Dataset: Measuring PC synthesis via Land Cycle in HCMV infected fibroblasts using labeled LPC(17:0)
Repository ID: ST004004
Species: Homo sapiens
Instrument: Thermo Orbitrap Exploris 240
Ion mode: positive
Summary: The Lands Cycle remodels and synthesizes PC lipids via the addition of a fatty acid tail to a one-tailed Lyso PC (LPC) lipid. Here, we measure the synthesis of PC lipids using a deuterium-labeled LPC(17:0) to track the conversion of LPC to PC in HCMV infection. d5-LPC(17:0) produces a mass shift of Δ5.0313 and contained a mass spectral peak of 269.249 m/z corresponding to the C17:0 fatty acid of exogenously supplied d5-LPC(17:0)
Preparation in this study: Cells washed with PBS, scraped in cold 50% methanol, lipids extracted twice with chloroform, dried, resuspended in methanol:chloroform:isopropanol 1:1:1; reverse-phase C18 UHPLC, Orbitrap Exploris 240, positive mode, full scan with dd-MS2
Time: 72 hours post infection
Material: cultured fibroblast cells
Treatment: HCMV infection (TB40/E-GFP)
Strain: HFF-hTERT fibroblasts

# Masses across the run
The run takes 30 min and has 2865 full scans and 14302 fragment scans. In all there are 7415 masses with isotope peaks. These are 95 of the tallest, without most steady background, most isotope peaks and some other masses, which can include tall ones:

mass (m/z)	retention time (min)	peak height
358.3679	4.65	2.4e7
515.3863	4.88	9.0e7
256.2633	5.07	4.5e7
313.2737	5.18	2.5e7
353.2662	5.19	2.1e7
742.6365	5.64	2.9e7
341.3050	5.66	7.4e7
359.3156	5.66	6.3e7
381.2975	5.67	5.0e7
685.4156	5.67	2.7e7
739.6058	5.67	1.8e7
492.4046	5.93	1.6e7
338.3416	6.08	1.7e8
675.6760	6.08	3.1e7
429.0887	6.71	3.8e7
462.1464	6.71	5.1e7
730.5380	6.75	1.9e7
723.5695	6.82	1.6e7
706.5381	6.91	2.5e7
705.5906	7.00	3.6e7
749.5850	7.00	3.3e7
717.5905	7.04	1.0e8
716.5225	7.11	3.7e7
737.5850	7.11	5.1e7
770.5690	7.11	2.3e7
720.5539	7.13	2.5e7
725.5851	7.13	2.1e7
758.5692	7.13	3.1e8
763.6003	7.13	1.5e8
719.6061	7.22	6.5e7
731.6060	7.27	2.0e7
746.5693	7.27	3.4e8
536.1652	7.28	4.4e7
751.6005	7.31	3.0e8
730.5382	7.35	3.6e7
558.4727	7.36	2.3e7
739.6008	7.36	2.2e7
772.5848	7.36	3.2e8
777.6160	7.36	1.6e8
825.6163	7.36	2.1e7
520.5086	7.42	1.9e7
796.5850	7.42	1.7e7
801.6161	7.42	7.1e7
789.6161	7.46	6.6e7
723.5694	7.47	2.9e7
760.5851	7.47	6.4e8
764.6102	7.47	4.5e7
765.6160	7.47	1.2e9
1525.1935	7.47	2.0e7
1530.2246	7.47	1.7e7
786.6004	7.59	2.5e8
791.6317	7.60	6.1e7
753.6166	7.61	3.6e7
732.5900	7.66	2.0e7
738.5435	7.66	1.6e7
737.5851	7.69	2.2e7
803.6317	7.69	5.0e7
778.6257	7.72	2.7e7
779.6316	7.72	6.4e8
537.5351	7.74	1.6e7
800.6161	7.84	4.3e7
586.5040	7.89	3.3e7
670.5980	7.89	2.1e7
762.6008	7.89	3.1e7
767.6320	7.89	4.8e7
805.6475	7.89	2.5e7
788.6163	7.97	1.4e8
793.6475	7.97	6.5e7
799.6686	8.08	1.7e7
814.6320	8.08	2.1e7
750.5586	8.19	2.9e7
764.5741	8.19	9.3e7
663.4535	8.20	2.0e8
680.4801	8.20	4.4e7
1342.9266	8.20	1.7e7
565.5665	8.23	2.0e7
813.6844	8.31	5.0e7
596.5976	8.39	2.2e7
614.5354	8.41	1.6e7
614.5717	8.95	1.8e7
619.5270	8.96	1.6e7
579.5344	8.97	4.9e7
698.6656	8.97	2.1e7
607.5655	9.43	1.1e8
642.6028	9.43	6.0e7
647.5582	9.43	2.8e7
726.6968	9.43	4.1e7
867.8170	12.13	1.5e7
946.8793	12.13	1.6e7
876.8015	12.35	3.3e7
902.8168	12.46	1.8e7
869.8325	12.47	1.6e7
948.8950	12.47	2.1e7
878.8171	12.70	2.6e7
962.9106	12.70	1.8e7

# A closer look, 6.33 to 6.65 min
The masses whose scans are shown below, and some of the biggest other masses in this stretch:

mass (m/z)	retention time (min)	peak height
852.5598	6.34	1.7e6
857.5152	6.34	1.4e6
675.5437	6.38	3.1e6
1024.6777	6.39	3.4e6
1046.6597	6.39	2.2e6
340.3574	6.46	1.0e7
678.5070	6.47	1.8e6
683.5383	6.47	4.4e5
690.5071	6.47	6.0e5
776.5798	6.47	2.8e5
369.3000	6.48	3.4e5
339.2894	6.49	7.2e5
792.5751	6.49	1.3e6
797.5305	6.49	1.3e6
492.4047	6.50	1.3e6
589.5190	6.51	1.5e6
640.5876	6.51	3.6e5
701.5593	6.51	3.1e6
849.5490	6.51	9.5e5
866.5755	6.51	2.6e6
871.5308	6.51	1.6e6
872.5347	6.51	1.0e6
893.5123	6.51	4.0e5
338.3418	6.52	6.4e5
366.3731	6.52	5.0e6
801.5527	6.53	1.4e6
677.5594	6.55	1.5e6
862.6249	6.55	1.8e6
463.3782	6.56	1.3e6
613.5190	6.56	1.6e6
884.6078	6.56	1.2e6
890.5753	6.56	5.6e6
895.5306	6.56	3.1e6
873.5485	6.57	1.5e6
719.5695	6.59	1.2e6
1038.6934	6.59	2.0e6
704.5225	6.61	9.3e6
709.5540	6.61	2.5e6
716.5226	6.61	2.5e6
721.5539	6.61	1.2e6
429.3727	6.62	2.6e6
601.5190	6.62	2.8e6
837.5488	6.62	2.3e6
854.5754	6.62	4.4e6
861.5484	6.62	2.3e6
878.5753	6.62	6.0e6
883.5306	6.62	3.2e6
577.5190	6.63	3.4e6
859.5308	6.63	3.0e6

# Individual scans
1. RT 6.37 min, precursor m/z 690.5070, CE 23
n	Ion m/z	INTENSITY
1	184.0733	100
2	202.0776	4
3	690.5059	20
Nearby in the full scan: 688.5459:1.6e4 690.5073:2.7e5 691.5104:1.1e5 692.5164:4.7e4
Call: C37H73NO8P+; most likely C37H72NO8P as [M+H]+. No structure assigned. Confidence 0.90. Class: Glycerophospholipids.
Peak assignments: m/z 690.5059 C37H73NO8P+ precursor; m/z 184.0733 C5H15NO4P+

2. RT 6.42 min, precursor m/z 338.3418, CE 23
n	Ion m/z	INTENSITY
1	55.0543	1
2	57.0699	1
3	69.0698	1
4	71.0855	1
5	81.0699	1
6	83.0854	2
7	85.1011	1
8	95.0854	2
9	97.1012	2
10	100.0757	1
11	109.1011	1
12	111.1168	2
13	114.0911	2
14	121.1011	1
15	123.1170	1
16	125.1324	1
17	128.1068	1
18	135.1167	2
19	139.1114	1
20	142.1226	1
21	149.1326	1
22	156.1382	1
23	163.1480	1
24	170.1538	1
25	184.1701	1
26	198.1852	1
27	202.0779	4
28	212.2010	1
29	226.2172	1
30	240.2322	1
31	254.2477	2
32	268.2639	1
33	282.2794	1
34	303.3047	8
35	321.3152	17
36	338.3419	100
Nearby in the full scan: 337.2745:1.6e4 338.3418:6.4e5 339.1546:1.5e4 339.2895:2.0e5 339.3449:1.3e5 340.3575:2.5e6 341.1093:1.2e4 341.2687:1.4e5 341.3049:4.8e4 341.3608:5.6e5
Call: C22H44NO+; most likely C22H43NO as [M+H]+. No structure assigned. Confidence 0.99. Class: Fatty Acyls.
Peak assignments: m/z 338.3419 C22H44NO+ precursor; m/z 321.3152 C22H41O+ loss of NH3; m/z 303.3047 C22H39+ loss of H2O + NH3; m/z 282.2794 C18H36NO+ loss of C4H8; m/z 268.2639 C17H34NO+ loss of C5H10; m/z 254.2477 C16H32NO+ loss of C6H12; m/z 240.2322 C15H30NO+ loss of C7H14; m/z 226.2172 C14H28NO+; m/z 212.2010 C13H26NO+; m/z 198.1852 C12H24NO+; m/z 184.1701 C11H22NO+; m/z 170.1538 C10H20NO+; m/z 163.1480 C12H19+; m/z 156.1382 C9H18NO+; m/z 149.1326 C11H17+; m/z 142.1226 C8H16NO+; m/z 139.1114 C9H15O+; m/z 135.1167 C10H15+; m/z 128.1068 C7H14NO+; m/z 125.1324 C9H17+; m/z 123.1170 C9H15+; m/z 121.1011 C9H13+; m/z 114.0911 C6H12NO+; m/z 111.1168 C8H15+; m/z 109.1011 C8H13+; m/z 100.0757 C5H10NO+; m/z 97.1012 C7H13+; m/z 95.0854 C7H11+; m/z 85.1011 C6H13+; m/z 83.0854 C6H11+; m/z 81.0699 C6H9+; m/z 71.0855 C5H11+; m/z 69.0698 C5H9+; m/z 57.0699 C4H9+; m/z 55.0543 C4H7+

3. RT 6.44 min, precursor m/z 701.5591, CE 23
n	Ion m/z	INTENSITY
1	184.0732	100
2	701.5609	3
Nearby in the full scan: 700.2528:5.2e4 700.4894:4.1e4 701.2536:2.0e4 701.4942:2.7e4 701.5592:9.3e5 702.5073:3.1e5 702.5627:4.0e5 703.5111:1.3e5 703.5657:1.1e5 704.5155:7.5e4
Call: C39H78N2O6P+; most likely C39H77N2O6P as [M+H]+. No structure assigned. Confidence 0.91. Class: Sphingolipids.
Peak assignments: m/z 701.5609 C39H78N2O6P+ precursor; m/z 184.0732 C5H15NO4P+

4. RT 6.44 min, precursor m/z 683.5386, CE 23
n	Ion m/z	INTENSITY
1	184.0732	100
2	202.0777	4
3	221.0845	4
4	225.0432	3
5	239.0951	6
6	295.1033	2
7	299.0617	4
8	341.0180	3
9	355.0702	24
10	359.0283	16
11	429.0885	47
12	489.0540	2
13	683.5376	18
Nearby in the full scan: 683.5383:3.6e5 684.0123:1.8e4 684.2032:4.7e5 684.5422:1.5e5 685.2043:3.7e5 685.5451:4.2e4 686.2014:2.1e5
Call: Reads as siloxane background ion. Confidence 0.95. The spectrum may be mixed.

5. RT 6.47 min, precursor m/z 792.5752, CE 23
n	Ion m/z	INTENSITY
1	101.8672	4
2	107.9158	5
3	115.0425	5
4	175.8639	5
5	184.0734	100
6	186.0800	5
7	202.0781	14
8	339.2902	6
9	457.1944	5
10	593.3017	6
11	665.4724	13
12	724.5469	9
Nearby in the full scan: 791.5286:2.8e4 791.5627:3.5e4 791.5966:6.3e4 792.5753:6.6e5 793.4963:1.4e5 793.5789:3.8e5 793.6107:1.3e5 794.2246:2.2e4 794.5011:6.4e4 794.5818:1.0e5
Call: C42H83NO10P+; most likely C42H82NO10P as [M+H]+. No structure assigned. Confidence 0.71. Class: Glycerophospholipids.
Peak assignments: m/z 724.5469 C38H79NO9P+ loss of C4H4O; m/z 339.2902 C21H39O3+; m/z 184.0734 C5H15NO4P+

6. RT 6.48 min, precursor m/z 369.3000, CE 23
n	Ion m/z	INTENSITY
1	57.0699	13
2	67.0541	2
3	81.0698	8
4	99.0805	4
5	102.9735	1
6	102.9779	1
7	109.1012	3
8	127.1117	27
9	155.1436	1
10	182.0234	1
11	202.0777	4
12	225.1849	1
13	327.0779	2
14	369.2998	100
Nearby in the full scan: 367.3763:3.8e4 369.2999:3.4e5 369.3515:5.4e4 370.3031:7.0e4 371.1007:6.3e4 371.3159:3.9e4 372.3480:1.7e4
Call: Ion formula C22H41O4+; adduct and structure open. Confidence 1.00. Class: Fatty Acyls. Possibly formed in the source.
Peak assignments: m/z 369.2998 C22H41O4+ precursor; m/z 225.1849 C14H25O2+; m/z 155.1436 C10H19O+; m/z 127.1117 C8H15O+; m/z 109.1012 C8H13+; m/z 99.0805 C6H11O+; m/z 81.0698 C6H9+; m/z 67.0541 C5H7+; m/z 57.0699 C4H9+

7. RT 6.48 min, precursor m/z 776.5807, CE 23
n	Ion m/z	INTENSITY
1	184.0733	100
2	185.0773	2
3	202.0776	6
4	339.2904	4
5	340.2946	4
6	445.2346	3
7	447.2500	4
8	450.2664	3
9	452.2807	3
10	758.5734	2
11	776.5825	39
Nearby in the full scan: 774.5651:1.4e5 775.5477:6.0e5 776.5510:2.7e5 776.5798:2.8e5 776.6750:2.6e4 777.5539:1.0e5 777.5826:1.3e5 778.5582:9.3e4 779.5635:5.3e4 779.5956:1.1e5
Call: Likely the lipid PC 34:1;O (C42H82NO9P, [M+H]+). Confidence 0.71. The spectrum may be mixed.
Peak assignments: m/z 776.5825 C42H83NO9P+ precursor; m/z 184.0733 C5H15NO4P+

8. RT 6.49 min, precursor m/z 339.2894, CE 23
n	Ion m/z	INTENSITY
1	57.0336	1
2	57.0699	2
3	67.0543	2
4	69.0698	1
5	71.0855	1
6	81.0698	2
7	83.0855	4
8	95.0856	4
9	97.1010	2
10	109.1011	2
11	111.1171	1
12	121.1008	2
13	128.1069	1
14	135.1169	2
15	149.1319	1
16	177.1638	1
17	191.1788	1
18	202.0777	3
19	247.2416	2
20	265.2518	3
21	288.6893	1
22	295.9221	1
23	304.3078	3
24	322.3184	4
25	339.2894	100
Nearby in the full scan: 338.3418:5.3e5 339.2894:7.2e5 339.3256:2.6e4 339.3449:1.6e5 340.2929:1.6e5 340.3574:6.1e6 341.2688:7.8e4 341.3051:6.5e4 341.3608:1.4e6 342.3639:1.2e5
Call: Lipid MG 18:1 (C21H40O4, [M+H-H2O]+); chains and positions are not fixed. Confidence 0.91.
Peak assignments: m/z 339.2894 C21H39O3+ precursor; m/z 265.2518 C18H33O+ loss of C3H6O2; m/z 247.2416 C18H31+ loss of C3H8O3; m/z 191.1788 C14H23+; m/z 177.1638 C13H21+; m/z 149.1319 C11H17+; m/z 135.1169 C10H15+; m/z 121.1008 C9H13+; m/z 111.1171 C8H15+; m/z 109.1011 C8H13+; m/z 97.1010 C7H13+; m/z 95.0856 C7H11+; m/z 83.0855 C6H11+; m/z 81.0698 C6H9+; m/z 71.0855 C5H11+; m/z 69.0698 C5H9+; m/z 67.0543 C5H7+; m/z 57.0699 C4H9+; m/z 57.0336 C3H5O+

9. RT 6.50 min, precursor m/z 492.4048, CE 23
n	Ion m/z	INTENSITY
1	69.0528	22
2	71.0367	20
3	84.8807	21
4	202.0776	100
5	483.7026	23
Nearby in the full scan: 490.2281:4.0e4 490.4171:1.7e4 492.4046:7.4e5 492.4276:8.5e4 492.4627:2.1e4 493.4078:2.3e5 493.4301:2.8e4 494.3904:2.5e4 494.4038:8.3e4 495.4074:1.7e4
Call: Tentative composition C30H54NO4+. This scan alone may not settle the call.

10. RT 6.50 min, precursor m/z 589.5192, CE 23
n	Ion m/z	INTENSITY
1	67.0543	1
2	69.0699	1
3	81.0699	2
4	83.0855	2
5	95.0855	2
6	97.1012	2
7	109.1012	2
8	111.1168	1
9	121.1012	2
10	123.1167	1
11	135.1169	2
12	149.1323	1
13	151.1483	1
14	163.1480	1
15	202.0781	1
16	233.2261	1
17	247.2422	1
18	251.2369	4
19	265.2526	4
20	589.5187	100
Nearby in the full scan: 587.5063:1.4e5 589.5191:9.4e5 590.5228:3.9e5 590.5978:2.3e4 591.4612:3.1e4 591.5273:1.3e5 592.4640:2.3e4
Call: Ion formula C38H69O4+; adduct and structure open. Confidence 0.99. Class: Glycerolipids.
Peak assignments: m/z 589.5187 C38H69O4+ precursor; m/z 265.2526 C18H33O+; m/z 251.2369 C17H31O+; m/z 247.2422 C18H31+; m/z 233.2261 C17H29+; m/z 163.1480 C12H19+; m/z 151.1483 C11H19+; m/z 149.1323 C11H17+; m/z 135.1169 C10H15+; m/z 123.1167 C9H15+; m/z 121.1012 C9H13+; m/z 111.1168 C8H15+; m/z 109.1012 C8H13+; m/z 97.1012 C7H13+; m/z 95.0855 C7H11+; m/z 83.0855 C6H11+; m/z 81.0699 C6H9+; m/z 69.0699 C5H9+; m/z 67.0543 C5H7+

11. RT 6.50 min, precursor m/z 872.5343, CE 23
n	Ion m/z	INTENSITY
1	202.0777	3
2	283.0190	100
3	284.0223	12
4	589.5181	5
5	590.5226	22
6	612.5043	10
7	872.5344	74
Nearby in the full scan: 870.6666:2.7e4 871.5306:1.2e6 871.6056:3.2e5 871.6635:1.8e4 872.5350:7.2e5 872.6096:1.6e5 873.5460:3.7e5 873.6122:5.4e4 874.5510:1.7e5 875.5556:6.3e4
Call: Likely the lipid PI 35:2 (C44H81O13P, [M+Na]+). The selected precursor is its M+1 isotope peak. Confidence 0.85.

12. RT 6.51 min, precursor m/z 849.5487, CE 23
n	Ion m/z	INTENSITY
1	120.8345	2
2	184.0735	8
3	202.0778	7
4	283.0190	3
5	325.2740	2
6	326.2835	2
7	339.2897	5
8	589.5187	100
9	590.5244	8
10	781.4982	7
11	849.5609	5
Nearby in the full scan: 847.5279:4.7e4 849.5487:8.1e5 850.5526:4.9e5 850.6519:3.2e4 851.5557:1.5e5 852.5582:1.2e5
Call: C44H82O13P+; most likely C44H81O13P as [M+H]+. No structure assigned. Confidence 0.96. Class: Glycerophospholipids.
Peak assignments: m/z 589.5187 C38H69O4+; m/z 339.2897 C21H39O3+

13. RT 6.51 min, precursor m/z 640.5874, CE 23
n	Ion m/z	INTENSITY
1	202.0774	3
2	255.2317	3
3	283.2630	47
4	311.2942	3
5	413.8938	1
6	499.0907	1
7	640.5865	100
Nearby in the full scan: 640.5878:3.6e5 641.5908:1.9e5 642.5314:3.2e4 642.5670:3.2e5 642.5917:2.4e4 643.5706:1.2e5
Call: Tentative composition C39H78NO5+.
Peak assignments: m/z 640.5865 C39H78NO5+ precursor; m/z 311.2942 C20H39O2+; m/z 283.2630 C18H35O2+; m/z 255.2317 C16H31O2+

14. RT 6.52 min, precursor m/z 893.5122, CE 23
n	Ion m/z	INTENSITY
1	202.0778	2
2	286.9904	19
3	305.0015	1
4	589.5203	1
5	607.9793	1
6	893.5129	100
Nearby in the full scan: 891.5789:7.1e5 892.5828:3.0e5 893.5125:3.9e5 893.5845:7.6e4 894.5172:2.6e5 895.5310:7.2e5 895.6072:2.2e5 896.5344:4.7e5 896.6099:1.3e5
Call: Appears at about the same time as scan 12, and together they fit one molecule, C44H81O13P, as [M+H]+ there and [M+2Na-H]+ here. From this scan alone: Tentative composition C46H79NaO13P+. This scan alone may not settle the call.

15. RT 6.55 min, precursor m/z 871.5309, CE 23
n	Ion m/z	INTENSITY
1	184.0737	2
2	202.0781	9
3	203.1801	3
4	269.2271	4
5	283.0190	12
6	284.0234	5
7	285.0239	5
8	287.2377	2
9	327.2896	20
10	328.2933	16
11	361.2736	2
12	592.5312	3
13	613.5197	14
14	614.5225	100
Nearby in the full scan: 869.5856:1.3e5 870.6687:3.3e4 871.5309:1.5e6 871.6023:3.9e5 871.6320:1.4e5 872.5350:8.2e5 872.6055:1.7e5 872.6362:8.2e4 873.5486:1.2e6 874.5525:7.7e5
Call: Appears at about the same time as scan 12, and together they fit one molecule, C44H81O13P, as [M+H]+ there and [M+Na]+ here. That would make the ion C44H81NaO13P+.
Peak assignments: m/z 613.5197 C40H69O4+; m/z 327.2896 C20H39O3+; m/z 285.0239 C11H9O9+; m/z 283.0190 C6H13NaO9P+

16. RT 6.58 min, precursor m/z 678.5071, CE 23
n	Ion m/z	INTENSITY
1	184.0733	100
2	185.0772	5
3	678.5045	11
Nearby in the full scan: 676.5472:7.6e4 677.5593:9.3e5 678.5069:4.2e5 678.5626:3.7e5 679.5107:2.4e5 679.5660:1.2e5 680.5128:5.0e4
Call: Likely the lipid PC 28:0 (C36H72NO8P, [M+H]+). Confidence 0.72.
Peak assignments: m/z 678.5045 C36H73NO8P+ precursor; m/z 184.0733 C5H15NO4P+

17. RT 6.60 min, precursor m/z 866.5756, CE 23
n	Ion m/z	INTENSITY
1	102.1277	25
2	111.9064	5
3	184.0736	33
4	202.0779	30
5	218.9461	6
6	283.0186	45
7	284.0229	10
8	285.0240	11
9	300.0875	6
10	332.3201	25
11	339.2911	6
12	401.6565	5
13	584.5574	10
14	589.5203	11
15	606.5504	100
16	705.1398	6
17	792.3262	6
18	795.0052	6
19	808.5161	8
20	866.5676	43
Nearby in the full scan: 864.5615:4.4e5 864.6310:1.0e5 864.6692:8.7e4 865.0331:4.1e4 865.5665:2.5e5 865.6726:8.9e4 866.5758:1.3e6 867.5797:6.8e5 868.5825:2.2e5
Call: Elutes with scan 12, and together they fit one molecule, C44H81O13P, as [M+H]+ there and [M+NH4]+ here. So this ion is probably C44H85NO13P+.
Peak assignments: m/z 866.5676 C44H85NO13P+ precursor; m/z 589.5203 C38H69O4+; m/z 300.0875 C16H14NO5+; m/z 184.0736 C5H15NO4P+

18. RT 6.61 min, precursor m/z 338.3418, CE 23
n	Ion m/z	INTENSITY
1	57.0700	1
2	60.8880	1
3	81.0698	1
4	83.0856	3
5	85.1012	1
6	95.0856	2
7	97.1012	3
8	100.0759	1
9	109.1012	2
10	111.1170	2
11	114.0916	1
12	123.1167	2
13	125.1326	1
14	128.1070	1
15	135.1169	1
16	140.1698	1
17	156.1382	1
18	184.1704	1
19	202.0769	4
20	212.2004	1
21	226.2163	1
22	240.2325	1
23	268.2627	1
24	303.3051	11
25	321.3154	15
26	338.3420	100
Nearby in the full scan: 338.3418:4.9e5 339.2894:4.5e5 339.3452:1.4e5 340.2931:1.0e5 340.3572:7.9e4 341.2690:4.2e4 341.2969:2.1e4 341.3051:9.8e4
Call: Ion formula C22H44NO+; adduct and structure open. Confidence 1.00. Class: Fatty Acyls.
Peak assignments: m/z 338.3420 C22H44NO+ precursor; m/z 321.3154 C22H41O+ loss of NH3; m/z 303.3051 C22H39+ loss of H2O + NH3; m/z 268.2627 C17H34NO+ loss of C5H10; m/z 240.2325 C15H30NO+ loss of C7H14; m/z 226.2163 C14H28NO+; m/z 212.2004 C13H26NO+; m/z 184.1704 C11H22NO+; m/z 156.1382 C9H18NO+; m/z 135.1169 C10H15+; m/z 128.1070 C7H14NO+; m/z 125.1326 C9H17+; m/z 123.1167 C9H15+; m/z 114.0916 C6H12NO+; m/z 111.1170 C8H15+; m/z 109.1012 C8H13+; m/z 100.0759 C5H10NO+; m/z 97.1012 C7H13+; m/z 95.0856 C7H11+; m/z 85.1012 C6H13+; m/z 83.0856 C6H11+; m/z 81.0698 C6H9+; m/z 57.0700 C4H9+

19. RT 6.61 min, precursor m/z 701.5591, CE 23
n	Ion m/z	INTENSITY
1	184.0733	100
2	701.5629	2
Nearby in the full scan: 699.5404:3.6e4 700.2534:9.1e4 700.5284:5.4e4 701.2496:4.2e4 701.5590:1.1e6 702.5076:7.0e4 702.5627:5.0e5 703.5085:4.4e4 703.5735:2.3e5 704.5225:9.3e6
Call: Lipid SM 34:2;O2 (C39H77N2O6P, [M+H]+); chains and positions are not fixed. Confidence 0.92.
Peak assignments: m/z 701.5629 C39H78N2O6P+ precursor; m/z 184.0733 C5H15NO4P+

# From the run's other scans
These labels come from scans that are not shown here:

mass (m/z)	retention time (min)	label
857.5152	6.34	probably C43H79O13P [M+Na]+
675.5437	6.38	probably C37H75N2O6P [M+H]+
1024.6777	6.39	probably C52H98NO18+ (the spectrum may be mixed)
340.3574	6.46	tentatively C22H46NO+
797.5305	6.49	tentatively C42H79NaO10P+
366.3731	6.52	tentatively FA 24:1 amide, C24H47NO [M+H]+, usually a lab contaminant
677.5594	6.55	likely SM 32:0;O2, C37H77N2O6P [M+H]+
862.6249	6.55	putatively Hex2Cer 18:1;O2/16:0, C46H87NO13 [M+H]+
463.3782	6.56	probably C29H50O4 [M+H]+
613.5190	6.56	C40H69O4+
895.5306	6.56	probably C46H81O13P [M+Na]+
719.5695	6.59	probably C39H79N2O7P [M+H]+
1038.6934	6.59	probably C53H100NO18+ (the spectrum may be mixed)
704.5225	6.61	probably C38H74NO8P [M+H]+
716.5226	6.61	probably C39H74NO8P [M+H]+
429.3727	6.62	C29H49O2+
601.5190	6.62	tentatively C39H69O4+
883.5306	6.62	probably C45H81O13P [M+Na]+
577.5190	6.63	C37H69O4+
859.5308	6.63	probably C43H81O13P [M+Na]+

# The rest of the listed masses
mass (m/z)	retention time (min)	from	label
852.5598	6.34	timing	probably [M+NH4]+ of the molecule that gives 857.5152 (C43H79O13P)
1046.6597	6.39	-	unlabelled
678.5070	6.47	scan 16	likely PC 28:0, C36H72NO8P [M+H]+
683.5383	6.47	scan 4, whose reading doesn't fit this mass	unlabelled
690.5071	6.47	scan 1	probably C37H72NO8P [M+H]+
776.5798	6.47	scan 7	likely PC 34:1;O, C42H82NO9P [M+H]+ (the spectrum may be mixed)
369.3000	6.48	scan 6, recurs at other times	C22H41O4+ (perhaps background, or a peak's tail)
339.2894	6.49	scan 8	MG 18:1, C21H40O4 [M+H-H2O]+
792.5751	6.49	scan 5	probably C42H82NO10P [M+H]+
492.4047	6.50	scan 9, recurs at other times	tentatively C30H54NO4+ (perhaps background, or a peak's tail)
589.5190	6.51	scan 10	C38H69O4+
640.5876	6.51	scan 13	tentatively C39H78NO5+
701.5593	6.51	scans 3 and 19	SM 34:2;O2, C39H77N2O6P [M+H]+
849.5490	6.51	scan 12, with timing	probably [M+H]+ of the molecule that gives 871.5308 (C44H81O13P)
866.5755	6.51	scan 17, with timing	probably [M+NH4]+ of the molecule that gives 871.5308 (C44H81O13P)
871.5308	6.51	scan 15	probably C44H81O13P [M+Na]+
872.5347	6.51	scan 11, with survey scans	probably an isotope peak of 871.5308
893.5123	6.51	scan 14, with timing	tentatively C46H79NaO13P+, though it may just be [M+2Na-H]+ of the molecule that gives 871.5308 (C44H81O13P)
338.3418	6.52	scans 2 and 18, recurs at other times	probably C22H43NO [M+H]+ (perhaps background, or a peak's tail)
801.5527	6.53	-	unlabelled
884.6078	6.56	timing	probably [M+Na]+ of the molecule that gives 862.6249 (putatively Hex2Cer 18:1;O2/16:0)
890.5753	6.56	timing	probably [M+NH4]+ of the molecule that gives 895.5306 (C46H81O13P)
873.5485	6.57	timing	probably [M+H]+ of the molecule that gives 895.5306 (C46H81O13P)
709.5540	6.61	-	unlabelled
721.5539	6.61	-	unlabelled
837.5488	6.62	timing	probably [M+H]+ of the molecule that gives 859.5308 (C43H81O13P)
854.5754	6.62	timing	probably [M+NH4]+ of the molecule that gives 859.5308 (C43H81O13P)
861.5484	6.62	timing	probably [M+H]+ of the molecule that gives 883.5306 (C45H81O13P)
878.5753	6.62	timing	probably [M+NH4]+ of the molecule that gives 883.5306 (C45H81O13P)

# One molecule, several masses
- At 6.34 min, 2 masses probably come from one molecule, C43H79O13P: 857.5152 [M+Na]+ and 852.5598 [M+NH4]+.
- At 6.51 min, 3 masses probably come from one molecule, C44H81O13P: 871.5308 [M+Na]+, 849.5490 [M+H]+ and 866.5755 [M+NH4]+.
- At 6.55 min, 2 masses probably come from one molecule, putatively Hex2Cer 18:1;O2/16:0 (C46H87NO13): 862.6249 [M+H]+ and 884.6078 [M+Na]+.
- At 6.56 min, 3 masses probably come from one molecule, C46H81O13P: 895.5306 [M+Na]+, 873.5485 [M+H]+ and 890.5753 [M+NH4]+.
- At 6.62 min, 3 masses probably come from one molecule, C45H81O13P: 883.5306 [M+Na]+, 861.5484 [M+H]+ and 878.5753 [M+NH4]+.
- At 6.63 min, 3 masses probably come from one molecule, C43H81O13P: 859.5308 [M+Na]+, 837.5488 [M+H]+ and 854.5754 [M+NH4]+.